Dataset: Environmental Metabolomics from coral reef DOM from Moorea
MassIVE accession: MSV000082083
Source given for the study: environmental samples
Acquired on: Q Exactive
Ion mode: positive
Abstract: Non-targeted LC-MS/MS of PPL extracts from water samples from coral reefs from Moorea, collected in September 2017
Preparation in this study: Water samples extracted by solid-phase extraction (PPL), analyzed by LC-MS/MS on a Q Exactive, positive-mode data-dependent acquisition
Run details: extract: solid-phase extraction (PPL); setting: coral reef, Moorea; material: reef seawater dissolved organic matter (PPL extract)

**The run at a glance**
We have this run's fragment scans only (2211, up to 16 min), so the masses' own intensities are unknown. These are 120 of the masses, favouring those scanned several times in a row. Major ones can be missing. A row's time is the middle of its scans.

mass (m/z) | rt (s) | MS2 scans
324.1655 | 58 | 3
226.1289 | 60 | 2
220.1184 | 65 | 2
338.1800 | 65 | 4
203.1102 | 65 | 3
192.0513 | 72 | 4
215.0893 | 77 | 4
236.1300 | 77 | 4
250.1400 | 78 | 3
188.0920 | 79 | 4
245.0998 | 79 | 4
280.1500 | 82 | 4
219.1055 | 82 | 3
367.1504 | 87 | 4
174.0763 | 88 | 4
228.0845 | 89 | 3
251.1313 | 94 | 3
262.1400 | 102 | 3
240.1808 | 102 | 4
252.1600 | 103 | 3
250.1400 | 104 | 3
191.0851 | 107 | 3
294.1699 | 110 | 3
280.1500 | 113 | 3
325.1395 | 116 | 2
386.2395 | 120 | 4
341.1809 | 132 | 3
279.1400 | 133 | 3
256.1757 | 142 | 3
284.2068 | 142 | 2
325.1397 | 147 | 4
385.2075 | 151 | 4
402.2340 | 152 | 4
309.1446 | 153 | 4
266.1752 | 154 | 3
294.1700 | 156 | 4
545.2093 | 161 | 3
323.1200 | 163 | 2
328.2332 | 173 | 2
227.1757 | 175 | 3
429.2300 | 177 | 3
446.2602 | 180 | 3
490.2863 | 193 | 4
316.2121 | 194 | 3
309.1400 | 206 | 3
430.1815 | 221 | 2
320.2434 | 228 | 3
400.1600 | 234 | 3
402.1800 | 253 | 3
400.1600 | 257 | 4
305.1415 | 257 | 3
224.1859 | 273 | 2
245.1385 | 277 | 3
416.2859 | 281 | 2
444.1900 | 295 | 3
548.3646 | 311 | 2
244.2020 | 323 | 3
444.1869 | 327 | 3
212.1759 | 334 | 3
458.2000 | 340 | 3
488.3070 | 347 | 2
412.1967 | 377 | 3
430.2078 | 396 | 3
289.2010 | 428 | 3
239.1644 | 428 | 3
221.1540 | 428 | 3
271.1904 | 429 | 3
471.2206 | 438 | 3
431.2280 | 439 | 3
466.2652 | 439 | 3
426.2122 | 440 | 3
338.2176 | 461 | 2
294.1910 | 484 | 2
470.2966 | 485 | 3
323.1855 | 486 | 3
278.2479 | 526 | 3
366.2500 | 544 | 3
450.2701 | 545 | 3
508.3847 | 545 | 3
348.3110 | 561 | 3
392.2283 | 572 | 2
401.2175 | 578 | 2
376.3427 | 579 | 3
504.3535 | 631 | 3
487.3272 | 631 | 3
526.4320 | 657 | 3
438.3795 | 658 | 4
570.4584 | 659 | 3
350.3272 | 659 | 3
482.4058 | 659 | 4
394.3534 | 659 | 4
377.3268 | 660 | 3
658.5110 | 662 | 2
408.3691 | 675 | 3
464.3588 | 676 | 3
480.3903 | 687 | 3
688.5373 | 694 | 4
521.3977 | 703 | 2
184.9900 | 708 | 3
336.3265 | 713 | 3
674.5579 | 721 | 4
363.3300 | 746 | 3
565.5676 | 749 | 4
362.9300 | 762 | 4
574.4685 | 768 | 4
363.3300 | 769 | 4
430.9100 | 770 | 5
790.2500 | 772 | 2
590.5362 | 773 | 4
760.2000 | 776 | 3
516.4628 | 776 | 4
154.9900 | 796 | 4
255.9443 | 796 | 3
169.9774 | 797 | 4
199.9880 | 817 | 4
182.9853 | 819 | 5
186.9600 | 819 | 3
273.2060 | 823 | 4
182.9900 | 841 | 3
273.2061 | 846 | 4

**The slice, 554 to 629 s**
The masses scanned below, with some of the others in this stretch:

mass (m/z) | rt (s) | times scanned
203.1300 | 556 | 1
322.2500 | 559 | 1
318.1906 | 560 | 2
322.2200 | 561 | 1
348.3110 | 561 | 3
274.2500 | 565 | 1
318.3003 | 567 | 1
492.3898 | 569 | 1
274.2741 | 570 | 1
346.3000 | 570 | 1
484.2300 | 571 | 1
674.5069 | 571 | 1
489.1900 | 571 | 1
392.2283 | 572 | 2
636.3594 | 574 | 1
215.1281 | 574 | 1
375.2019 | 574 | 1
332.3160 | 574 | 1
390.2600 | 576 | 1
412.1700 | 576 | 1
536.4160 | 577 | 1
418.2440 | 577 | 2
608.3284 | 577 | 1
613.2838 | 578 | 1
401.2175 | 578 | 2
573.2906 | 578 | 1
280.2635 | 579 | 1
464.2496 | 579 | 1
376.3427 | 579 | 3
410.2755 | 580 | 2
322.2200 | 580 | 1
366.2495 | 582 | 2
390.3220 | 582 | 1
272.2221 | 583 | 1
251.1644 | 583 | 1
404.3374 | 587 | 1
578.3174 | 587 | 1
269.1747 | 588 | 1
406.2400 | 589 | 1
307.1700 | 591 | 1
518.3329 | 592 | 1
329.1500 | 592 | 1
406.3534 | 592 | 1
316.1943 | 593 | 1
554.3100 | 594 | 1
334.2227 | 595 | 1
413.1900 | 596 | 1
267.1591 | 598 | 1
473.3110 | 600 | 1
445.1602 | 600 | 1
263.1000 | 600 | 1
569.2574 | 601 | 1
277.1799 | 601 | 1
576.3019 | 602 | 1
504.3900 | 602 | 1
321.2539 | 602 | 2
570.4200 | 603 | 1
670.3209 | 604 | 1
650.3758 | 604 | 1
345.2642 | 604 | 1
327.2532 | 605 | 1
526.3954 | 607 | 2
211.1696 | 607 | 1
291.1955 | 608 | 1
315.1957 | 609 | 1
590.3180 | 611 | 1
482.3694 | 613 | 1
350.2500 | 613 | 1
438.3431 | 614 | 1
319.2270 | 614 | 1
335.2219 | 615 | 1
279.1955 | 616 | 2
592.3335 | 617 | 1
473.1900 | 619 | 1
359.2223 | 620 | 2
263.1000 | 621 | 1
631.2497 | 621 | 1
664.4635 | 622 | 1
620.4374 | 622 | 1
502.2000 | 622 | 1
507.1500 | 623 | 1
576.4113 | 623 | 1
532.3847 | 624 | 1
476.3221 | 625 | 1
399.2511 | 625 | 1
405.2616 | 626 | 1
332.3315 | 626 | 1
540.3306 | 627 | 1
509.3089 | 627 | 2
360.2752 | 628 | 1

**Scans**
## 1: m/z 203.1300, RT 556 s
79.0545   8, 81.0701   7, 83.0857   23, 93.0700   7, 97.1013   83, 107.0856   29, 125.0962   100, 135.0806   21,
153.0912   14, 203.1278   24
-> Likely formula C10H18O4 ([M+H]+, ion C10H19O4+).
Peak formulas, by exact mass:
  203.1278 = C10H19O4+ (precursor)
  153.0912 = C9H13O2+
  135.0806 = C9H11O+
  125.0962 = C8H13O+
  107.0856 = C8H11+
  97.1013 = C7H13+
  93.0700 = C7H9+
  83.0857 = C6H11+
  81.0701 = C6H9+
  79.0545 = C6H7+

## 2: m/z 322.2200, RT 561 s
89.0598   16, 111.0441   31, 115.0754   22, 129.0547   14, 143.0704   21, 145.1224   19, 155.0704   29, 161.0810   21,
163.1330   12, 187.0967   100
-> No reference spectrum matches. No formula scored well. Low-mass fragments fit 115.0754 C6H11O2+, 111.0441 C6H7O2+, 89.0598 C4H9O2+. Commonly read as 89.0598 (polyethylene glycol unit), though other structures fit.

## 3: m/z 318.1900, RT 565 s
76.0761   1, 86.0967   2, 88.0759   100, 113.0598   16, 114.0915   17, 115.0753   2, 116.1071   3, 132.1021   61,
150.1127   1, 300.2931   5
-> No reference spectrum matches. No formula scored well. Low-mass fragments fit 132.1021 C6H14NO2+, 114.0915 C6H12NO+, 113.0598 C6H9O2+, 88.0759 C4H10NO+.

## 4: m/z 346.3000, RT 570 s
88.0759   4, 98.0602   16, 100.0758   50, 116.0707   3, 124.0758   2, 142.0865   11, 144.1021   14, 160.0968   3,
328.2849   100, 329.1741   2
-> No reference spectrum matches. No formula scored well. Low-mass fragments fit 144.1021 C7H14NO2+, 142.0865 C7H12NO2+, 100.0758 C5H10NO+, 98.0602 C5H8NO+.

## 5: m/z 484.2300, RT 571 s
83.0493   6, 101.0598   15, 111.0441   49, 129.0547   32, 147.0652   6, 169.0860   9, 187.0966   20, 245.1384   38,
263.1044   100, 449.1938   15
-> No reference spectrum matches. Formula candidates: C20H39NO10P+ 0.10. Mass differences fit H2O + NH3 to 449.1938. Low-mass fragments fit 147.0652 C6H11O4+, 129.0547 C6H9O3+, 111.0441 C6H7O2+, 101.0598 C5H9O2+, 83.0493 C5H7O+.

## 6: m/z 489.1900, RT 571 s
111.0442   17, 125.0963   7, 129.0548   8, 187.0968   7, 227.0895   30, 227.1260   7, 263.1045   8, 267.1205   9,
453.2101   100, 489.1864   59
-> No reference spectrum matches. No formula scored well. Low-mass fragments fit 129.0548 C6H9O3+, 125.0963 C8H13O+, 111.0442 C6H7O2+.

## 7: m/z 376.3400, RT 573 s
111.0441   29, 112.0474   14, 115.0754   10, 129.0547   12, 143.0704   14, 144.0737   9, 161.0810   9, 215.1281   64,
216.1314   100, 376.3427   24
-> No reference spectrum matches. No formula scored well. Low-mass fragments fit 161.0810 C7H13O4+, 143.0704 C7H11O3+, 129.0547 C6H9O3+, 115.0754 C6H11O2+, 111.0441 C6H7O2+.

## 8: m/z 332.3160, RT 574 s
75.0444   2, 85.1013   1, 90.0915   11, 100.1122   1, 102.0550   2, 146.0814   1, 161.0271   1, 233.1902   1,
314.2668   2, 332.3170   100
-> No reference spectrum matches. Formula candidates: C19H42NO3+ 0.78. If C19H42NO3+: assigned product ions: 102.0550 C4H8NO2+, 100.1122 C6H14N+, 90.0915 C4H12NO+, 85.1013 C6H13+, 75.0444 C3H7O2+.

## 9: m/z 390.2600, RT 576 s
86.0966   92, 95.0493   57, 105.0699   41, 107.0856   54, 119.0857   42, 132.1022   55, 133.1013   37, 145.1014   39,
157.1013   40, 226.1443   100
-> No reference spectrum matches. Formula candidates: C18H36N3O6+ 0.62. The first would be C18H35N3O6 as [M+H]+. If C18H36N3O6+: peaks explained: 226.1443 C12H20NO3+, 157.1013 C12H13+, 145.1014 C11H13+, 133.1013 C10H13+, 132.1022 C6H14NO2+, 119.0857 C9H11+, 107.0856 C8H11+, 105.0699 C8H9+, 95.0493 C6H7O+, 86.0966 C5H12N+.

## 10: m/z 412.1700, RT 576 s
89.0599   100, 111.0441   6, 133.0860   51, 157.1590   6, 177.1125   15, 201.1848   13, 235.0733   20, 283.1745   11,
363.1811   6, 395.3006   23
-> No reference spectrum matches. No formula scored well. Low-mass fragments fit 157.1590 C10H21O+, 133.0860 C6H13O3+, 111.0441 C6H7O2+, 89.0599 C4H9O2+. Commonly read as 133.0860 (polyethylene glycol unit), 89.0599 (polyethylene glycol unit), though other structures fit.

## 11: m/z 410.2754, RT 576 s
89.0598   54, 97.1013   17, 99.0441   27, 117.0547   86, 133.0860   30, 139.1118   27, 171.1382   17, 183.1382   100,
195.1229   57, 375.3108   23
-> Likely formula C19H36O8 ([M+NH4]+, ion C19H40NO8+).
Peak formulas, by exact mass:
  195.1229 = C8H19O5+
  183.1382 = C11H19O2+
  171.1382 = C10H19O2+
  139.1118 = C9H15O+
  133.0860 = C6H13O3+
  117.0547 = C5H9O3+
  99.0441 = C5H7O2+
  97.1013 = C7H13+
  89.0598 = C4H9O2+

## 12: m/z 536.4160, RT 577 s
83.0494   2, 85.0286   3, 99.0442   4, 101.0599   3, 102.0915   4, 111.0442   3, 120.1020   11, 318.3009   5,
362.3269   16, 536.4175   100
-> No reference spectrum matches. Formula candidates: C28H58NO8+ 0.78. If C28H58NO8+: assigned ions: 362.3269 C20H44NO4+, 318.3009 C18H40NO3+, 111.0442 C6H7O2+, 101.0599 C5H9O2+, 99.0442 C5H7O2+, 85.0286 C4H5O2+, 83.0494 C5H7O+.

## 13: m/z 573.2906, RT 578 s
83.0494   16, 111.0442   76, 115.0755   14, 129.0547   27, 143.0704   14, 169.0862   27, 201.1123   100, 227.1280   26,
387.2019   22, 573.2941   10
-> Best ion formula, uncertain: C28H45O12+. Another ion of the same compound would help confirm this.
Peak formulas, by exact mass:
  573.2941 = C28H45O12+ (precursor)
  387.2019 = C19H31O8+
  227.1280 = C12H19O4+
  201.1123 = C10H17O4+
  169.0862 = C9H13O3+
  143.0704 = C7H11O3+
  129.0547 = C6H9O3+
  115.0755 = C6H11O2+
  111.0442 = C6H7O2+
  83.0494 = C5H7O+

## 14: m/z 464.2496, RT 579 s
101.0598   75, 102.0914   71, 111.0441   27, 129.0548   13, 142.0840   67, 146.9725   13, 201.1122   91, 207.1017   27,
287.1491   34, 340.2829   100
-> Best ion formula, uncertain: C21H38NO10+. Another ion of the same compound would help confirm this.
Peak formulas, by exact mass:
  287.1491 = C14H23O6+
  207.1017 = C12H15O3+
  201.1122 = C10H17O4+
  129.0548 = C6H9O3+
  111.0441 = C6H7O2+
  101.0598 = C5H9O2+

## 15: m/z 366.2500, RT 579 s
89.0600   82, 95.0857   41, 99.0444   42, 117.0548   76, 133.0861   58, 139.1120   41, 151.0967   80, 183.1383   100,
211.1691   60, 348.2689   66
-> Likely formula C17H32O7 ([M+NH4]+, ion C17H36NO7+). A better scan would help confirm this.
Peak formulas, by exact mass:
  183.1383 = C11H19O2+
  151.0967 = C6H15O4+
  139.1120 = C9H15O+
  133.0861 = C6H13O3+
  117.0548 = C5H9O3+
  99.0444 = C5H7O2+
  95.0857 = C7H11+
  89.0600 = C4H9O2+

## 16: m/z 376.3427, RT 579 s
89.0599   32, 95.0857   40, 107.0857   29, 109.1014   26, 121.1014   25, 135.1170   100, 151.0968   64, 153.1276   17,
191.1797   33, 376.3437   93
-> Likely formula C21H46NO4 ([M]+, ion C21H46NO4+). Class: Organonitrogen compounds. A better scan would help confirm this.
Structure candidates for C21H46NO4 [M]+, most likely first:
  CCCCCCCCCCCCOCC(O)C[N+](C)(CCO)CCCO (in silico) 0.13
  CCCCCCCCCCCCOCC(O)C[N+](CC)(CCO)CCO 0.03
  other 0.84
Peak formulas, by exact mass:
  376.3437 = C21H46NO4+ (precursor)
  191.1797 = C14H23+
  153.1276 = C10H17O+
  151.0968 = C6H15O4+
  135.1170 = C10H15+
  121.1014 = C9H13+
  109.1014 = C8H13+
  107.0857 = C8H11+
  95.0857 = C7H11+

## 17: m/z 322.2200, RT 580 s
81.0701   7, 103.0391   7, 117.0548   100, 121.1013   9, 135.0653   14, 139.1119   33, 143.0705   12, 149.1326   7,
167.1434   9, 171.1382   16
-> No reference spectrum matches. No formula scored well. Low-mass fragments fit 167.1434 C11H19O+, 149.1326 C11H17+, 139.1119 C9H15O+, 121.1013 C9H13+, 117.0548 C5H9O3+, 103.0391 C4H7O3+, 81.0701 C6H9+.

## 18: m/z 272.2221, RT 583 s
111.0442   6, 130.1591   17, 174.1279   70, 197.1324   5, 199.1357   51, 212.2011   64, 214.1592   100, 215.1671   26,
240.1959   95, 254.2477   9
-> Ion formula C15H30NO3+; adduct and structure open. Class: Fatty Acyls. A better scan would help confirm this.
Peak formulas, by exact mass:
  240.1959 = C14H26NO2+
  212.2011 = C13H26NO+
  174.1279 = C12H16N+
  130.1591 = C8H20N+
  111.0442 = C6H7O2+

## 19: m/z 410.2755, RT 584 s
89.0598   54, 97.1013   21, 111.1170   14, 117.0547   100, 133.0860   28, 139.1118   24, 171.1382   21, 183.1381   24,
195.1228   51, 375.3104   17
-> Likely formula C19H36O8 ([M+NH4]+, ion C19H40NO8+).
Peak formulas, by exact mass:
  195.1228 = C8H19O5+
  183.1381 = C11H19O2+
  171.1382 = C10H19O2+
  139.1118 = C9H15O+
  133.0860 = C6H13O3+
  117.0547 = C5H9O3+
  111.1170 = C8H15+
  97.1013 = C7H13+
  89.0598 = C4H9O2+

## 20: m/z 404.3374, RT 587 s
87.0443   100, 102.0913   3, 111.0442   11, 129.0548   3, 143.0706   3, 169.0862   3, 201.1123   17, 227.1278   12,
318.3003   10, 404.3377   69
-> Best ion formula, uncertain: C22H46NO5+.
Peak formulas, by exact mass:
  404.3377 = C22H46NO5+ (precursor)
  318.3003 = C18H40NO3+
  201.1123 = C10H17O4+
  111.0442 = C6H7O2+
  87.0443 = C4H7O2+

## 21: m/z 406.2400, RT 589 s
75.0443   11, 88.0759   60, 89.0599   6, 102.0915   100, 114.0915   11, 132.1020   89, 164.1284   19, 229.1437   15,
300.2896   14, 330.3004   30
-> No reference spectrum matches. No formula scored well. Low-mass fragments fit 164.1284 C7H18NO3+, 132.1020 C6H14NO2+, 114.0915 C6H12NO+, 102.0915 C5H12NO+, 89.0599 C4H9O2+, 88.0759 C4H10NO+, 75.0443 C3H7O2+.

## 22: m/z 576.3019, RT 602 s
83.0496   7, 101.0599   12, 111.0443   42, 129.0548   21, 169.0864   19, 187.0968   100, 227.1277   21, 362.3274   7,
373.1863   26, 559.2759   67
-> Likely formula C27H42O12 ([M+NH4]+, ion C27H46NO12+).
Peak formulas, by exact mass:
  559.2759 = C27H43O12+
  373.1863 = C18H29O8+
  227.1277 = C12H19O4+
  187.0968 = C9H15O4+
  169.0864 = C9H13O3+
  129.0548 = C6H9O3+
  111.0443 = C6H7O2+
  101.0599 = C5H9O2+
  83.0496 = C5H7O+

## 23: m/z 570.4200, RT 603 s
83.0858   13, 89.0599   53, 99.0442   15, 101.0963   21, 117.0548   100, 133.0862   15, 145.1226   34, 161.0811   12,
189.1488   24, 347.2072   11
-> Likely formula C28H56O10 ([M+NH4]+, ion C28H60NO10+).
Peak formulas, by exact mass:
  189.1488 = C10H21O3+
  161.0811 = C7H13O4+
  145.1226 = C8H17O2+
  133.0862 = C6H13O3+
  117.0548 = C5H9O3+
  101.0963 = C6H13O+
  99.0442 = C5H7O2+
  89.0599 = C4H9O2+
  83.0858 = C6H11+

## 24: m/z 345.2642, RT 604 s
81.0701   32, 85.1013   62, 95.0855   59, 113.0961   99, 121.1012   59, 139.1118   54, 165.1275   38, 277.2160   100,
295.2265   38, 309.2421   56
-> A weak lead: FA 18:1;O3 methyl ester, C19H36O5, [M+H]+.
Peak formulas, by exact mass:
  309.2421 = C19H33O3+
  295.2265 = C18H31O3+
  277.2160 = C18H29O2+
  165.1275 = C11H17O+
  139.1118 = C9H15O+
  121.1012 = C9H13+
  113.0961 = C7H13O+
  95.0855 = C7H11+
  85.1013 = C6H13+
  81.0701 = C6H9+

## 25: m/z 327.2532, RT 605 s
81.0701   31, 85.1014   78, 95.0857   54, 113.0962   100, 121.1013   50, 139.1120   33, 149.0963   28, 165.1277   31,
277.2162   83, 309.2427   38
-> Appears at about the same time as scan 24, and together they fit one molecule, C19H36O5, as [M+H]+ there and [M+H-H2O]+ here. The ion is then C19H35O4+.
Peak formulas, by exact mass:
  309.2427 = C19H33O3+
  277.2162 = C18H29O2+
  165.1277 = C11H17O+
  149.0963 = C10H13O+
  139.1120 = C9H15O+
  121.1013 = C9H13+
  113.0962 = C7H13O+
  95.0857 = C7H11+
  85.1014 = C6H13+
  81.0701 = C6H9+

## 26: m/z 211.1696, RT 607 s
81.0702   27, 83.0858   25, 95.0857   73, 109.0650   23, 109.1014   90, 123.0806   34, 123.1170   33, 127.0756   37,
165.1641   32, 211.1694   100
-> Likely formula C13H22O2 ([M+H]+, ion C13H23O2+).
Peak formulas, by exact mass:
  211.1694 = C13H23O2+ (precursor)
  165.1641 = C12H21+
  127.0756 = C7H11O2+
  123.1170 = C9H15+
  123.0806 = C8H11O+
  109.1014 = C8H13+
  109.0650 = C7H9O+
  95.0857 = C7H11+
  83.0858 = C6H11+
  81.0702 = C6H9+

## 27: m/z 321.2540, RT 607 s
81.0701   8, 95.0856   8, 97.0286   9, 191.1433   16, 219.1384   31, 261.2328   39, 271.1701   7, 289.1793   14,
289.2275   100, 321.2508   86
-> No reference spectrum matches. Formula candidates: C19H33N2O2+ 0.65. If C19H33N2O2+: fragments: 289.2275 C18H29N2O+, 261.2328 C17H29N2+, 219.1384 C14H19O2+, 191.1433 C13H19O+, 97.0286 C5H5O2+, 95.0856 C7H11+, 81.0701 C6H9+. Mass differences fit CH4O to 289.2275, C2H4O2 to 261.2328.

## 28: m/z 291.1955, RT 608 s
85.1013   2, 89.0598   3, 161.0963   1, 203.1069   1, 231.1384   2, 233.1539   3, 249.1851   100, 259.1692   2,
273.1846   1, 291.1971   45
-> Ion formula C18H27O3+; adduct and structure open.
Peak formulas, by exact mass:
  291.1971 = C18H27O3+ (precursor)
  249.1851 = C16H25O2+

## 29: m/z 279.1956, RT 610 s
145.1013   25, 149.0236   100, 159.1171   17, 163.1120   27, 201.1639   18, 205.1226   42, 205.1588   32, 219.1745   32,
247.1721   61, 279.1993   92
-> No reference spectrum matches. No formula scored well. Mass differences fit C2H4O2 to 219.1745. Low-mass fragments fit 163.1120 C11H15O+, 159.1171 C12H15+, 145.1013 C11H13+.

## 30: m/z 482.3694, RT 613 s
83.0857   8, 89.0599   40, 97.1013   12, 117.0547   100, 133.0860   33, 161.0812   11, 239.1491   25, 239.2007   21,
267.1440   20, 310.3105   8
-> Likely formula C24H48O8 ([M+NH4]+, ion C24H52NO8+).
Peak formulas, by exact mass:
  267.1440 = C11H23O7+
  239.2007 = C15H27O2+
  239.1491 = C10H23O6+
  161.0812 = C7H13O4+
  133.0860 = C6H13O3+
  117.0547 = C5H9O3+
  97.1013 = C7H13+
  89.0599 = C4H9O2+
  83.0857 = C6H11+

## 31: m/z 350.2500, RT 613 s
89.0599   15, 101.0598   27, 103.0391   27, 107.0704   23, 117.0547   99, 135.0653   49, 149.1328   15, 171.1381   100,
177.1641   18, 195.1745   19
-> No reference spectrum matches. No formula scored well. Low-mass fragments fit 149.1328 C11H17+, 135.0653 C5H11O4+, 117.0547 C5H9O3+, 107.0704 C4H11O3+, 103.0391 C4H7O3+, 101.0598 C5H9O2+, 89.0599 C4H9O2+.

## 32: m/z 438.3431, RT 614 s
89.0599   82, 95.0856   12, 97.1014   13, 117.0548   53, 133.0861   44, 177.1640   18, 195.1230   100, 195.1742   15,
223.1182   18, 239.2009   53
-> Likely formula C22H44O7 ([M+NH4]+, ion C22H48NO7+).
Peak formulas, by exact mass:
  239.2009 = C15H27O2+
  223.1182 = C9H19O6+
  195.1742 = C13H23O+
  195.1230 = C8H19O5+
  177.1640 = C13H21+
  133.0861 = C6H13O3+
  117.0548 = C5H9O3+
  97.1014 = C7H13+
  95.0856 = C7H11+
  89.0599 = C4H9O2+

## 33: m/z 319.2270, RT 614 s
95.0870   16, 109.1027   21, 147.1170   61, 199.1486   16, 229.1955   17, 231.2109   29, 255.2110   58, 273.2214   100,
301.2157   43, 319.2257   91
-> Ion formula C20H31O3+; adduct and structure open.
Peak formulas, by exact mass:
  319.2257 = C20H31O3+ (precursor)
  301.2157 = C20H29O2+
  273.2214 = C19H29O+
  255.2110 = C19H27+
  231.2109 = C17H27+
  229.1955 = C17H25+
  199.1486 = C15H19+
  147.1170 = C11H15+

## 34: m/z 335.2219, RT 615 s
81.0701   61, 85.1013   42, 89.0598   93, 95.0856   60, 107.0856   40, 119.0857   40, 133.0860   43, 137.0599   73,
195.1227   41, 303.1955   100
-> Ion formula C20H31O4+; adduct and structure open.
Peak formulas, by exact mass:
  303.1955 = C19H27O3+
  137.0599 = C8H9O2+
  119.0857 = C9H11+
  107.0856 = C8H11+
  95.0856 = C7H11+
  85.1013 = C6H13+
  81.0701 = C6H9+

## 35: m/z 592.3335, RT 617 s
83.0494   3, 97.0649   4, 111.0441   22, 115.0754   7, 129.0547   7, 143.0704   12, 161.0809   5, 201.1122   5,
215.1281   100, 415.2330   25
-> Ion formula C28H50NO12+; adduct and structure open.
Peak formulas, by exact mass:
  415.2330 = C21H35O8+
  215.1281 = C11H19O4+
  201.1122 = C10H17O4+
  161.0809 = C7H13O4+
  143.0704 = C7H11O3+
  129.0547 = C6H9O3+
  115.0754 = C6H11O2+
  111.0441 = C6H7O2+

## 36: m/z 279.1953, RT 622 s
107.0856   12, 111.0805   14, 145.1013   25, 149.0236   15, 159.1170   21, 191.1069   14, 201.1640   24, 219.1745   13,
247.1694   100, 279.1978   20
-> Ion formula C17H27O3+; adduct and structure open.
Peak formulas, by exact mass:
  279.1978 = C17H27O3+ (precursor)
  247.1694 = C16H23O2+
  219.1745 = C15H23O+
  201.1640 = C15H21+
  191.1069 = C12H15O2+
  159.1170 = C12H15+
  145.1013 = C11H13+
  111.0805 = C7H11O+
  107.0856 = C8H11+

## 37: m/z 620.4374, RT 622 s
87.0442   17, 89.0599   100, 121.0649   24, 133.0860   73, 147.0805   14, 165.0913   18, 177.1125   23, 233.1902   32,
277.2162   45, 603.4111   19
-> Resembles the [M+NH4]+ spectrum of Nonoxynol-9 (CCCCCCCCCc1ccc(OCCOCCOCCOCCOCCOCCOCCOCCOCCO)cc1, m/z 634.4525); the precursor differs by -CH2. 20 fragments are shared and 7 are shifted. So [M+NH4]+ of C32H58O10. Probably one CH2 fewer (demethylated form or lower homolog); the site is not known. The link is tentative.
Peak formulas, by exact mass:
  603.4111 = C32H59O10+
  277.2162 = C18H29O2+
  233.1902 = C16H25O+
  177.1125 = C8H17O4+
  165.0913 = C10H13O2+
  147.0805 = C10H11O+
  133.0860 = C6H13O3+
  121.0649 = C8H9O+
  89.0599 = C4H9O2+
  87.0442 = C4H7O2+

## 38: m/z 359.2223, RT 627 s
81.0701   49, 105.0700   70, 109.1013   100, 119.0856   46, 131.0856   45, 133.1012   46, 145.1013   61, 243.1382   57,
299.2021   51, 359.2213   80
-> Ion formula C22H31O4+; adduct and structure open.
Peak formulas, by exact mass:
  359.2213 = C22H31O4+ (precursor)
  243.1382 = C16H19O2+
  145.1013 = C11H13+
  133.1012 = C10H13+
  131.0856 = C10H11+
  119.0856 = C9H11+
  109.1013 = C8H13+
  105.0700 = C8H9+
  81.0701 = C6H9+

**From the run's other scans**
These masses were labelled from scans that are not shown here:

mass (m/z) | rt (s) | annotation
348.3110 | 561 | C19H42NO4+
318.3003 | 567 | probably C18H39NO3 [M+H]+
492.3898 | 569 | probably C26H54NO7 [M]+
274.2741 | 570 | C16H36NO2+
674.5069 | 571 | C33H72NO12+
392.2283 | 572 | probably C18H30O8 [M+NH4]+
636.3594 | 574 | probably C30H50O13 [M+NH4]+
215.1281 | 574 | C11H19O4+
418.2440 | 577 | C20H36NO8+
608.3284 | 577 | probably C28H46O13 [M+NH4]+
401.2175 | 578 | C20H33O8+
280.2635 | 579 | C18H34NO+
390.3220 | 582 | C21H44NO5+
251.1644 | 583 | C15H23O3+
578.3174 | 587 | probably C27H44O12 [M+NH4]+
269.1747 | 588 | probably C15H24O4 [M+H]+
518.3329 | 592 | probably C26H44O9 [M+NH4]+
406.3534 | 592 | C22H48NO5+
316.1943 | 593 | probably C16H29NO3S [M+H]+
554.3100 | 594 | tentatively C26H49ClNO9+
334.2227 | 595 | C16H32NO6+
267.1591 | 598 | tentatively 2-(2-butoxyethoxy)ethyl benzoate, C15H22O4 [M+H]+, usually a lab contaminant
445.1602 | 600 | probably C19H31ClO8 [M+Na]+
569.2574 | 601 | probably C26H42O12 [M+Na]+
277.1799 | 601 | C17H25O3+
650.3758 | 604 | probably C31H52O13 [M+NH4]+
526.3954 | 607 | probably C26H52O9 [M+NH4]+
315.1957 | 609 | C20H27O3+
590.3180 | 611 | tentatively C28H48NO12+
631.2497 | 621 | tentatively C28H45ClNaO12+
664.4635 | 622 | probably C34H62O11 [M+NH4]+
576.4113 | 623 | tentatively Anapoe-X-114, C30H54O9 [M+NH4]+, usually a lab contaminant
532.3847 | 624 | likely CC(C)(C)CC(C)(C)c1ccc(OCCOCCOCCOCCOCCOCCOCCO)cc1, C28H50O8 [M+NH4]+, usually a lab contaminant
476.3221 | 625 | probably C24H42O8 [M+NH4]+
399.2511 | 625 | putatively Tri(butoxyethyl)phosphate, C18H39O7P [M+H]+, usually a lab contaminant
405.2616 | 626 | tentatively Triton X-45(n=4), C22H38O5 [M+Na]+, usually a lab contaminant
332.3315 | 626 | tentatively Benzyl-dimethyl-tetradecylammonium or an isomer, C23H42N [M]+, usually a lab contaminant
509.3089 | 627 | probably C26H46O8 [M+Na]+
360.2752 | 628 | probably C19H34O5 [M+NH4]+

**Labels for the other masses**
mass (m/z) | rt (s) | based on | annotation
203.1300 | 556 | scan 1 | probably C10H18O4 [M+H]+
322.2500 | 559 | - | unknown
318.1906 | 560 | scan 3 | unknown
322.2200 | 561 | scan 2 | unknown
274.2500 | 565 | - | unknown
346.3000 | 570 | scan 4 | unknown
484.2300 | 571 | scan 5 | unknown
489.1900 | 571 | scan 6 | unknown
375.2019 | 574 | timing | probably [M+H]+ of the molecule that gives 392.2283 (C18H30O8)
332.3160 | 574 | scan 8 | unknown
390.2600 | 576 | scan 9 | unknown
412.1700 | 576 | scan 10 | unknown
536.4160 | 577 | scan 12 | unknown
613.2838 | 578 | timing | probably [M+Na]+ of the molecule that gives 608.3284 (C28H46O13)
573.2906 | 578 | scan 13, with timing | probably [M+H-H2O]+ of the molecule that gives 608.3284 (C28H46O13)
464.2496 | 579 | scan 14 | tentatively C21H38NO10+
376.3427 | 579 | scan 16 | probably C21H46NO4 [M]+
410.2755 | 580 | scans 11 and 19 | probably C19H36O8 [M+NH4]+
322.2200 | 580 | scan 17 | unknown
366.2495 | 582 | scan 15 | probably C17H32O7 [M+NH4]+
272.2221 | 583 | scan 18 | probably C15H30NO3+
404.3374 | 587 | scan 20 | tentatively C22H46NO5+
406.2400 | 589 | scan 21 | unknown
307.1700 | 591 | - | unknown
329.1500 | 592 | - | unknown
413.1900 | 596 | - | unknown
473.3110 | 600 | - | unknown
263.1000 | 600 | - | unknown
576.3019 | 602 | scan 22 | probably C27H42O12 [M+NH4]+
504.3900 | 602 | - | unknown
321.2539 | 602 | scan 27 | unknown
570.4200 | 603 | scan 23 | probably C28H56O10 [M+NH4]+
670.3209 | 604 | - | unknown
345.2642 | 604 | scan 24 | tentatively FA 18:1;O3 methyl ester, C19H36O5 [M+H]+
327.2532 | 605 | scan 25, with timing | probably [M+H-H2O]+ of the molecule that gives 345.2642 (tentatively FA 18:1;O3 methyl ester)
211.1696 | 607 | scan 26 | probably C13H22O2 [M+H]+
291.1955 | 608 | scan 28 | C18H27O3+
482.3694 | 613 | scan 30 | probably C24H48O8 [M+NH4]+
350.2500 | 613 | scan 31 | unknown
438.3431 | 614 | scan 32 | probably C22H44O7 [M+NH4]+
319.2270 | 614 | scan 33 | C20H31O3+
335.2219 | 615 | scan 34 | C20H31O4+
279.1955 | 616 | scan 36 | C17H27O3+
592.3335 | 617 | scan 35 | C28H50NO12+
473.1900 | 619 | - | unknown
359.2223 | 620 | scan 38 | C22H31O4+
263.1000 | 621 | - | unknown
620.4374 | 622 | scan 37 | probably C32H58O10 [M+NH4]+
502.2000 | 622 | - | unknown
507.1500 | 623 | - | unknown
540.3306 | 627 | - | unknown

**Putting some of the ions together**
- At 572 s, 2 masses probably come from one molecule, C18H30O8: 392.2283 [M+NH4]+ and 375.2019 [M+H]+.
- At 577 s, 3 masses probably come from one molecule, C28H46O13: 608.3284 [M+NH4]+, 613.2838 [M+Na]+ and 573.2906 [M+H-H2O]+.
- At 604 s, 2 masses probably come from one molecule, tentatively FA 18:1;O3 methyl ester (C19H36O5): 345.2642 [M+H]+ and 327.2532 [M+H-H2O]+.